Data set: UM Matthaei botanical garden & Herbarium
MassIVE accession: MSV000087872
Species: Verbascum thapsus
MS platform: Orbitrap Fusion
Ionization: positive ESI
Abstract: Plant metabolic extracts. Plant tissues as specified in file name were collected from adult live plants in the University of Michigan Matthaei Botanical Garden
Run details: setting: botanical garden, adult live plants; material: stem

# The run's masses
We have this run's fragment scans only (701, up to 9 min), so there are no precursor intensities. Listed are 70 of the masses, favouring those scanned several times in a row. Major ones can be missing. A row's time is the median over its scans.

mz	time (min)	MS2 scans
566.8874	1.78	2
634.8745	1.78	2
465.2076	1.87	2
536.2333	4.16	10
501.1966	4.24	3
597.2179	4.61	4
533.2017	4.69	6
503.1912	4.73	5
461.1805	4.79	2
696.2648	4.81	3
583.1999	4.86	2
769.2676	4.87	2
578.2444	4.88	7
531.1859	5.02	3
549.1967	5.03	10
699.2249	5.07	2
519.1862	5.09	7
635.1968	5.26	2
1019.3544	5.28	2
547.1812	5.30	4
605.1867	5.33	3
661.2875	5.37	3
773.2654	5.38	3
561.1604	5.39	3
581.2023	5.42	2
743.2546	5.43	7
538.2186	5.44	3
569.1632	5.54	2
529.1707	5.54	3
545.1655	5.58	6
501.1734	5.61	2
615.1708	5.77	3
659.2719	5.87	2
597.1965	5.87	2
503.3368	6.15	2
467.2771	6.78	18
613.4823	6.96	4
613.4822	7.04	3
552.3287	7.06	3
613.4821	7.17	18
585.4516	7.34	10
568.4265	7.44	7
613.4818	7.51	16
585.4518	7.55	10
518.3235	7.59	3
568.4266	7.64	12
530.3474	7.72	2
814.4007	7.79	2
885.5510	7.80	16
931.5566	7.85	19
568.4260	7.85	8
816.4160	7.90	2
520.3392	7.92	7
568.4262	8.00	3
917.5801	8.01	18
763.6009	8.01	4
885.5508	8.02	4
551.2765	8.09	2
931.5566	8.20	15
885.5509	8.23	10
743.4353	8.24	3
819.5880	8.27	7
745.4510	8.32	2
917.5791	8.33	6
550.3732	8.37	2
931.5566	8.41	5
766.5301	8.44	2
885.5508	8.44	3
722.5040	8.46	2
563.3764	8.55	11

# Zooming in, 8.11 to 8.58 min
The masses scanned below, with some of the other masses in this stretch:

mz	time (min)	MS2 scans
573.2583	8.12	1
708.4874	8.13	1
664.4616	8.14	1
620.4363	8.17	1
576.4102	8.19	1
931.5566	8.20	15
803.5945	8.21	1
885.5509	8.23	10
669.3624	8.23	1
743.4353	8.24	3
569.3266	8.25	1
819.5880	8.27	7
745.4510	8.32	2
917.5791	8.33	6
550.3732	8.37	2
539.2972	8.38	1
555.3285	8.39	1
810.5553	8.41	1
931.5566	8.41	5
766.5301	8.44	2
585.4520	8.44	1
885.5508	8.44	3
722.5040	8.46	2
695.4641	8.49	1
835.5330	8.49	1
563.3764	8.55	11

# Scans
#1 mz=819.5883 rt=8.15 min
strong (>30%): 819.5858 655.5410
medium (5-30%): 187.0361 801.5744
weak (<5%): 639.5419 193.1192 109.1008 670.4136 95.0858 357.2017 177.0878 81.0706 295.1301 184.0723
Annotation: Best ion formula, uncertain: C53H80NaO5+.
Fragment ions: 187.0361: C9H8NaO3+; 193.1192: C10H18NaO2+; 655.5410: C44H72NaO2+; 819.5858: C53H80NaO5+ precursor

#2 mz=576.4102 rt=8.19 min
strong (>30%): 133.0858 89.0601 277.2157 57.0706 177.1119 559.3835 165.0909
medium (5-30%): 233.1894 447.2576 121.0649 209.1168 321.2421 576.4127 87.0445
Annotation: [M+NH4]+ of C30H54O9; best candidate, uncertain: Anapoe-X-114, CC(C)(C)CC(C)(C)c1ccc(OCCOCCOCCOCCOCCOCCOCCOCCO)cc1.
Ranked candidates for C30H54O9 [M+NH4]+: Anapoe-X-114, CC(C)(C)CC(C)(C)c1ccc(OCCOCCOCCOCCOCCOCCOCCOCCO)cc1, p=0.53; CCCCCCCCc1ccc(OCCOCCOCCOCCOCCOCCOCCOCCO)cc1, p=0.11; none of these, p=0.36
Fragment ions: 57.0706: C4H9+; 87.0445: C4H7O2+; 89.0601: C4H9O2+; 121.0649: C8H9O+; 133.0858: C6H13O3+; 165.0909: C10H13O2+; 177.1119: C8H17O4+; 209.1168: C12H17O3+; 233.1894: C16H25O+; 277.2157: C18H29O2+; 447.2576: C22H39O9+; 559.3835: C30H55O9+; 576.4127: C30H58NO9+ precursor

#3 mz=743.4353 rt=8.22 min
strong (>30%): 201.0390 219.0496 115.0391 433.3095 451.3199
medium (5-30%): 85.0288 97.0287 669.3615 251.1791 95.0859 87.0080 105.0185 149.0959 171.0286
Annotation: Best ion formula, uncertain: C40H64NaO11+. A better scan would help confirm this.
Fragment ions: 85.0288: C4H5O2+; 87.0080: C3H3O3+; 95.0859: C7H11+; 97.0287: C5H5O2+; 105.0185: C3H5O4+; 115.0391: C5H7O3+; 149.0959: C10H13O+; 171.0286: C7H7O5+; 201.0390: C8H9O6+; 219.0496: C8H11O7+; 251.1791: C19H23+; 669.3615: C36H54NaO10+

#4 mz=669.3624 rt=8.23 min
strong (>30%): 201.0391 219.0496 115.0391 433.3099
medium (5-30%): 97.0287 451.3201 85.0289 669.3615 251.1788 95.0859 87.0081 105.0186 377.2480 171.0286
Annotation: Tentative formulas, best first: C38H53O10+, score 0.68. Top candidate: [M+H]+ of C38H52O10. Assuming C38H53O10+: fragments: 451.3201 C30H43O3+, 433.3099 C30H41O2+, 377.2480 C26H33O2+, 251.1788 C19H23+, 219.0496 C8H11O7+, 201.0391 C8H9O6+, 171.0286 C7H7O5+, 115.0391 C5H7O3+, 105.0186 C3H5O4+, 97.0287 C5H5O2+, 95.0859 C7H11+, 87.0081 C3H3O3+, 85.0289 C4H5O2+.

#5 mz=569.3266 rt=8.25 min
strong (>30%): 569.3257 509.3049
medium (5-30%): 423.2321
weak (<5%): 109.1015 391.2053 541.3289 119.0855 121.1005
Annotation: Best ion formula, uncertain: C35H46NaO5+. A better scan would help confirm this.
Fragment ions: 423.2321: C28H32NaO2+; 569.3257: C35H46NaO5+ precursor

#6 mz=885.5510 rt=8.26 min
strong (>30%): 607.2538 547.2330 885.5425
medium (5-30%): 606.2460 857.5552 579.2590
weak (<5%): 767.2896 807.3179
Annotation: Tentatively Pheophytin-b, C=Cc1c(C)c2cc3nc(c4c5[nH]c(cc6nc(cc1[nH]2)C(C=O)=C6CC)c(C)c5C(=O)C4C(=O)OC)C(CCC(=O)OCC=C(C)CCCC(C)CCCC(C)CCCC(C)C)C3C or a related isomer (C55H72N4O6, [M+H]+).
Fragment ions: 547.2330: C33H31N4O4+; 579.2590: C34H35N4O5+; 606.2460: C35H34N4O6+•; 607.2538: C35H35N4O6+; 857.5552: C54H73N4O5+

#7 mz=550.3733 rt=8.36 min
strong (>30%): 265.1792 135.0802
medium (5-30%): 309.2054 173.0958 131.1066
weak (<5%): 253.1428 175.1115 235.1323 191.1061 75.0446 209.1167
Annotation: [M+NH4]+ of C31H48O7; best candidate, uncertain: CCCCOCCOCC(O)COc1ccc(C(C)(C)c2ccc(OCC(O)COCCCC)cc2)cc1. Class: Benzene and substituted derivatives.
Ranked candidates for C31H48O7 [M+NH4]+: CCCCOCCOCC(O)COc1ccc(C(C)(C)c2ccc(OCC(O)COCCCC)cc2)cc1, p=0.65; CC(C)COCCOCC(O)COc1ccc(C(C)(C)c2ccc(OCC(O)COCC(C)C)cc2)cc1 (in silico), p=0.03; none of these, p=0.32
Fragment ions: 131.1066: C7H15O2+; 135.0802: C9H11O+; 173.0958: C12H13O+; 253.1428: C14H21O4+; 265.1792: C16H25O3+; 309.2054: C18H29O4+

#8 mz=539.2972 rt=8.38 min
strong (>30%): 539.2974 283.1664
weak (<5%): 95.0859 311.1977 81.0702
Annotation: Tentative formulas, best first: C25H48O10P+, score 0.68; C30H44NaO7+, score 0.17; C27H43N2O9+, score 0.14. Top candidate: [M+H]+ of C25H47O10P.

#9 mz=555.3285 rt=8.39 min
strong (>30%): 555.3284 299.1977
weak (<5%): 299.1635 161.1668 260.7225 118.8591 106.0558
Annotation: Elutes with scan 7, and the two masses fit one molecule, C31H48O7, as [M+NH4]+ there and [M+Na]+ here. [M+Na]+ of C31H48O7; best candidate, uncertain: CCCCOCCOCC(O)COc1ccc(C(C)(C)c2ccc(OCC(O)COCCCC)cc2)cc1. Class: Benzene and substituted derivatives. Another ion of the same compound would help confirm this.
Fragment ions: 299.1977: C18H28NaO2+; 555.3284: C31H48NaO7+ precursor

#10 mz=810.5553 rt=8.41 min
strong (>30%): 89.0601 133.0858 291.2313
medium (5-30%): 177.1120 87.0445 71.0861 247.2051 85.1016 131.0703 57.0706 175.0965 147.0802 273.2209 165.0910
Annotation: Tentatively CCCCCCCCCc1ccc(OCCOCCOCCOCCOCCOCCOCCOCCOCCOCCOCCOCCOCCO)cc1 or a related isomer (C41H76O14, [M+NH4]+).
Ranked candidates for C41H76O14 [M+NH4]+: CCCCCCCCCc1ccc(OCCOCCOCCOCCOCCOCCOCCOCCOCCOCCOCCOCCOCCO)cc1, p=0.23; CCCCCCC(C)(C)c1ccc(OCCOCCOCCOCCOCCOCCOCCOCCOCCOCCOCCOCCOCCO)cc1, p=0.05; CCC(C)CCC(CC)c1ccc(OCCOCCOCCOCCOCCOCCOCCOCCOCCOCCOCCOCCOCCO)cc1, p=0.05; CCCCCC(C)(CC)c1ccc(OCCOCCOCCOCCOCCOCCOCCOCCOCCOCCOCCOCCOCCO)cc1, p=0.03; none of these, p=0.64
Fragment ions: 57.0706: C4H9+; 71.0861: C5H11+; 85.1016: C6H13+; 87.0445: C4H7O2+; 89.0601: C4H9O2+; 131.0703: C6H11O3+; 133.0858: C6H13O3+; 147.0802: C10H11O+; 165.0910: C10H13O2+; 175.0965: C8H15O4+; 177.1120: C8H17O4+; 247.2051: C17H27O+; 273.2209: C19H29O+; 291.2313: C19H31O2+

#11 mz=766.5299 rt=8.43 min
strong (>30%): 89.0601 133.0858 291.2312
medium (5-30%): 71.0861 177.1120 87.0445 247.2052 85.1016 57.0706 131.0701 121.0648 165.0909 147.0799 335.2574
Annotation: Tentatively CCCCCCCCCc1ccc(OCCOCCOCCOCCOCCOCCOCCOCCOCCOCCOCCOCCO)cc1 or a related isomer (C39H72O13, [M+NH4]+).
Ranked candidates for C39H72O13 [M+NH4]+: CCCCCCCCCc1ccc(OCCOCCOCCOCCOCCOCCOCCOCCOCCOCCOCCOCCO)cc1, p=0.33; CCCCCCC(C)(C)c1ccc(OCCOCCOCCOCCOCCOCCOCCOCCOCCOCCOCCOCCO)cc1, p=0.04; none of these, p=0.63
Fragment ions: 57.0706: C4H9+; 71.0861: C5H11+; 85.1016: C6H13+; 87.0445: C4H7O2+; 89.0601: C4H9O2+; 121.0648: C8H9O+; 131.0701: C6H11O3+; 133.0858: C6H13O3+; 147.0799: C10H11O+; 165.0909: C10H13O2+; 177.1120: C8H17O4+; 247.2052: C17H27O+; 291.2312: C19H31O2+; 335.2574: C21H35O3+

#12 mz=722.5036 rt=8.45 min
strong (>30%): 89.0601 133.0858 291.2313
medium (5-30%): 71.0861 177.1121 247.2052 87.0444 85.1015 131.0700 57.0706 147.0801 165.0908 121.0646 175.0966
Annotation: Tentatively CCCCCCCCCc1ccc(OCCOCCOCCOCCOCCOCCOCCOCCOCCOCCOCCO)cc1 or a related isomer (C37H68O12, [M+NH4]+). Class: Phenol ethers.
Ranked candidates for C37H68O12 [M+NH4]+: CCCCCCCCCc1ccc(OCCOCCOCCOCCOCCOCCOCCOCCOCCOCCOCCO)cc1, p=0.37; CCCCCCC(C)(C)c1ccc(OCCOCCOCCOCCOCCOCCOCCOCCOCCOCCOCCO)cc1, p=0.11; CCC(C)CCC(CC)c1ccc(OCCOCCOCCOCCOCCOCCOCCOCCOCCOCCOCCO)cc1, p=0.06; none of these, p=0.46
Fragment ions: 57.0706: C4H9+; 71.0861: C5H11+; 85.1015: C6H13+; 87.0444: C4H7O2+; 89.0601: C4H9O2+; 121.0646: C8H9O+; 131.0700: C6H11O3+; 133.0858: C6H13O3+; 147.0801: C10H11O+; 165.0908: C10H13O2+; 175.0966: C8H15O4+; 177.1121: C8H17O4+; 247.2052: C17H27O+; 291.2313: C19H31O2+

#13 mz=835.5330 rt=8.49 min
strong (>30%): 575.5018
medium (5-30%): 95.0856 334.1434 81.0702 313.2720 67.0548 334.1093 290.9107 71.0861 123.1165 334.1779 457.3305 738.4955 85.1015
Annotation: A weak lead: PI 34:2, C43H79O13P, [M+H]+.
Fragment ions: 67.0548: C5H7+; 71.0861: C5H11+; 81.0702: C6H9+; 85.1015: C6H13+; 95.0856: C7H11+; 123.1165: C9H15+; 575.5018: C37H67O4+

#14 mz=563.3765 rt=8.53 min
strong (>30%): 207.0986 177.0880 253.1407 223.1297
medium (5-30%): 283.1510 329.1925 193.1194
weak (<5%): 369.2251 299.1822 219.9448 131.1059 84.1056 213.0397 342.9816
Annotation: Tentative formulas, best first: C27H56NaO10+, score 0.33.

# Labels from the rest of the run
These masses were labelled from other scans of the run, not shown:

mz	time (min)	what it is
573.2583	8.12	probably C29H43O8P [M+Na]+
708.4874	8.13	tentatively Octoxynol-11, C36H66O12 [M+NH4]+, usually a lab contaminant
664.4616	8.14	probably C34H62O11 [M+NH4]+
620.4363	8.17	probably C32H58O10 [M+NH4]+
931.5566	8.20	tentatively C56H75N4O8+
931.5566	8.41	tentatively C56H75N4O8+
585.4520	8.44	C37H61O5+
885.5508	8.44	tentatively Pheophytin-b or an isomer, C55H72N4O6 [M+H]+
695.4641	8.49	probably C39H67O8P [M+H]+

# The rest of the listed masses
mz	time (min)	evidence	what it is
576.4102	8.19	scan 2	tentatively Anapoe-X-114, C30H54O9 [M+NH4]+, usually a lab contaminant
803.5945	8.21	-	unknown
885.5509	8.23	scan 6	tentatively Pheophytin-b or an isomer, C55H72N4O6 [M+H]+
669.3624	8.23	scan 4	unknown
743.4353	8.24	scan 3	tentatively C40H64NaO11+
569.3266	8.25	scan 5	tentatively C35H46NaO5+
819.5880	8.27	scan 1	tentatively C53H80NaO5+
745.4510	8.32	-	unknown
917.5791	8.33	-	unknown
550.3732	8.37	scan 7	tentatively CCCCOCCOCC(O)COc1ccc(C(C)(C)c2ccc(OCC(O)COCCCC)cc2)cc1, C31H48O7 [M+NH4]+, usually a lab contaminant
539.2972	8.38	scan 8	unknown
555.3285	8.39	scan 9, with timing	probably [M+Na]+ of the molecule that gives 550.3732 (C31H48O7), usually a lab contaminant
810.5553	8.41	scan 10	tentatively CCCCCCCCCc1ccc(OCCOCCOCCOCCOCCOCCOCCOCCOCCOCCOCCOCCOCCO)cc1 or an isomer, C41H76O14 [M+NH4]+, usually a lab contaminant
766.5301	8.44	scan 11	tentatively CCCCCCCCCc1ccc(OCCOCCOCCOCCOCCOCCOCCOCCOCCOCCOCCOCCO)cc1 or an isomer, C39H72O13 [M+NH4]+, usually a lab contaminant
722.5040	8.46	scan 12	tentatively CCCCCCCCCc1ccc(OCCOCCOCCOCCOCCOCCOCCOCCOCCOCCOCCO)cc1 or an isomer, C37H68O12 [M+NH4]+, usually a lab contaminant
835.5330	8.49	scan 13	tentatively PI 34:2, C43H79O13P [M+H]+
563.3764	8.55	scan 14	unknown

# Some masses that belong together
- At 8.37 min, 2 masses probably come from one molecule, tentatively CCCCOCCOCC(O)COc1ccc(C(C)(C)c2ccc(OCC(O)COCCCC)cc2)cc1 (C31H48O7), usually a lab contaminant: 550.3732 [M+NH4]+ and 555.3285 [M+Na]+.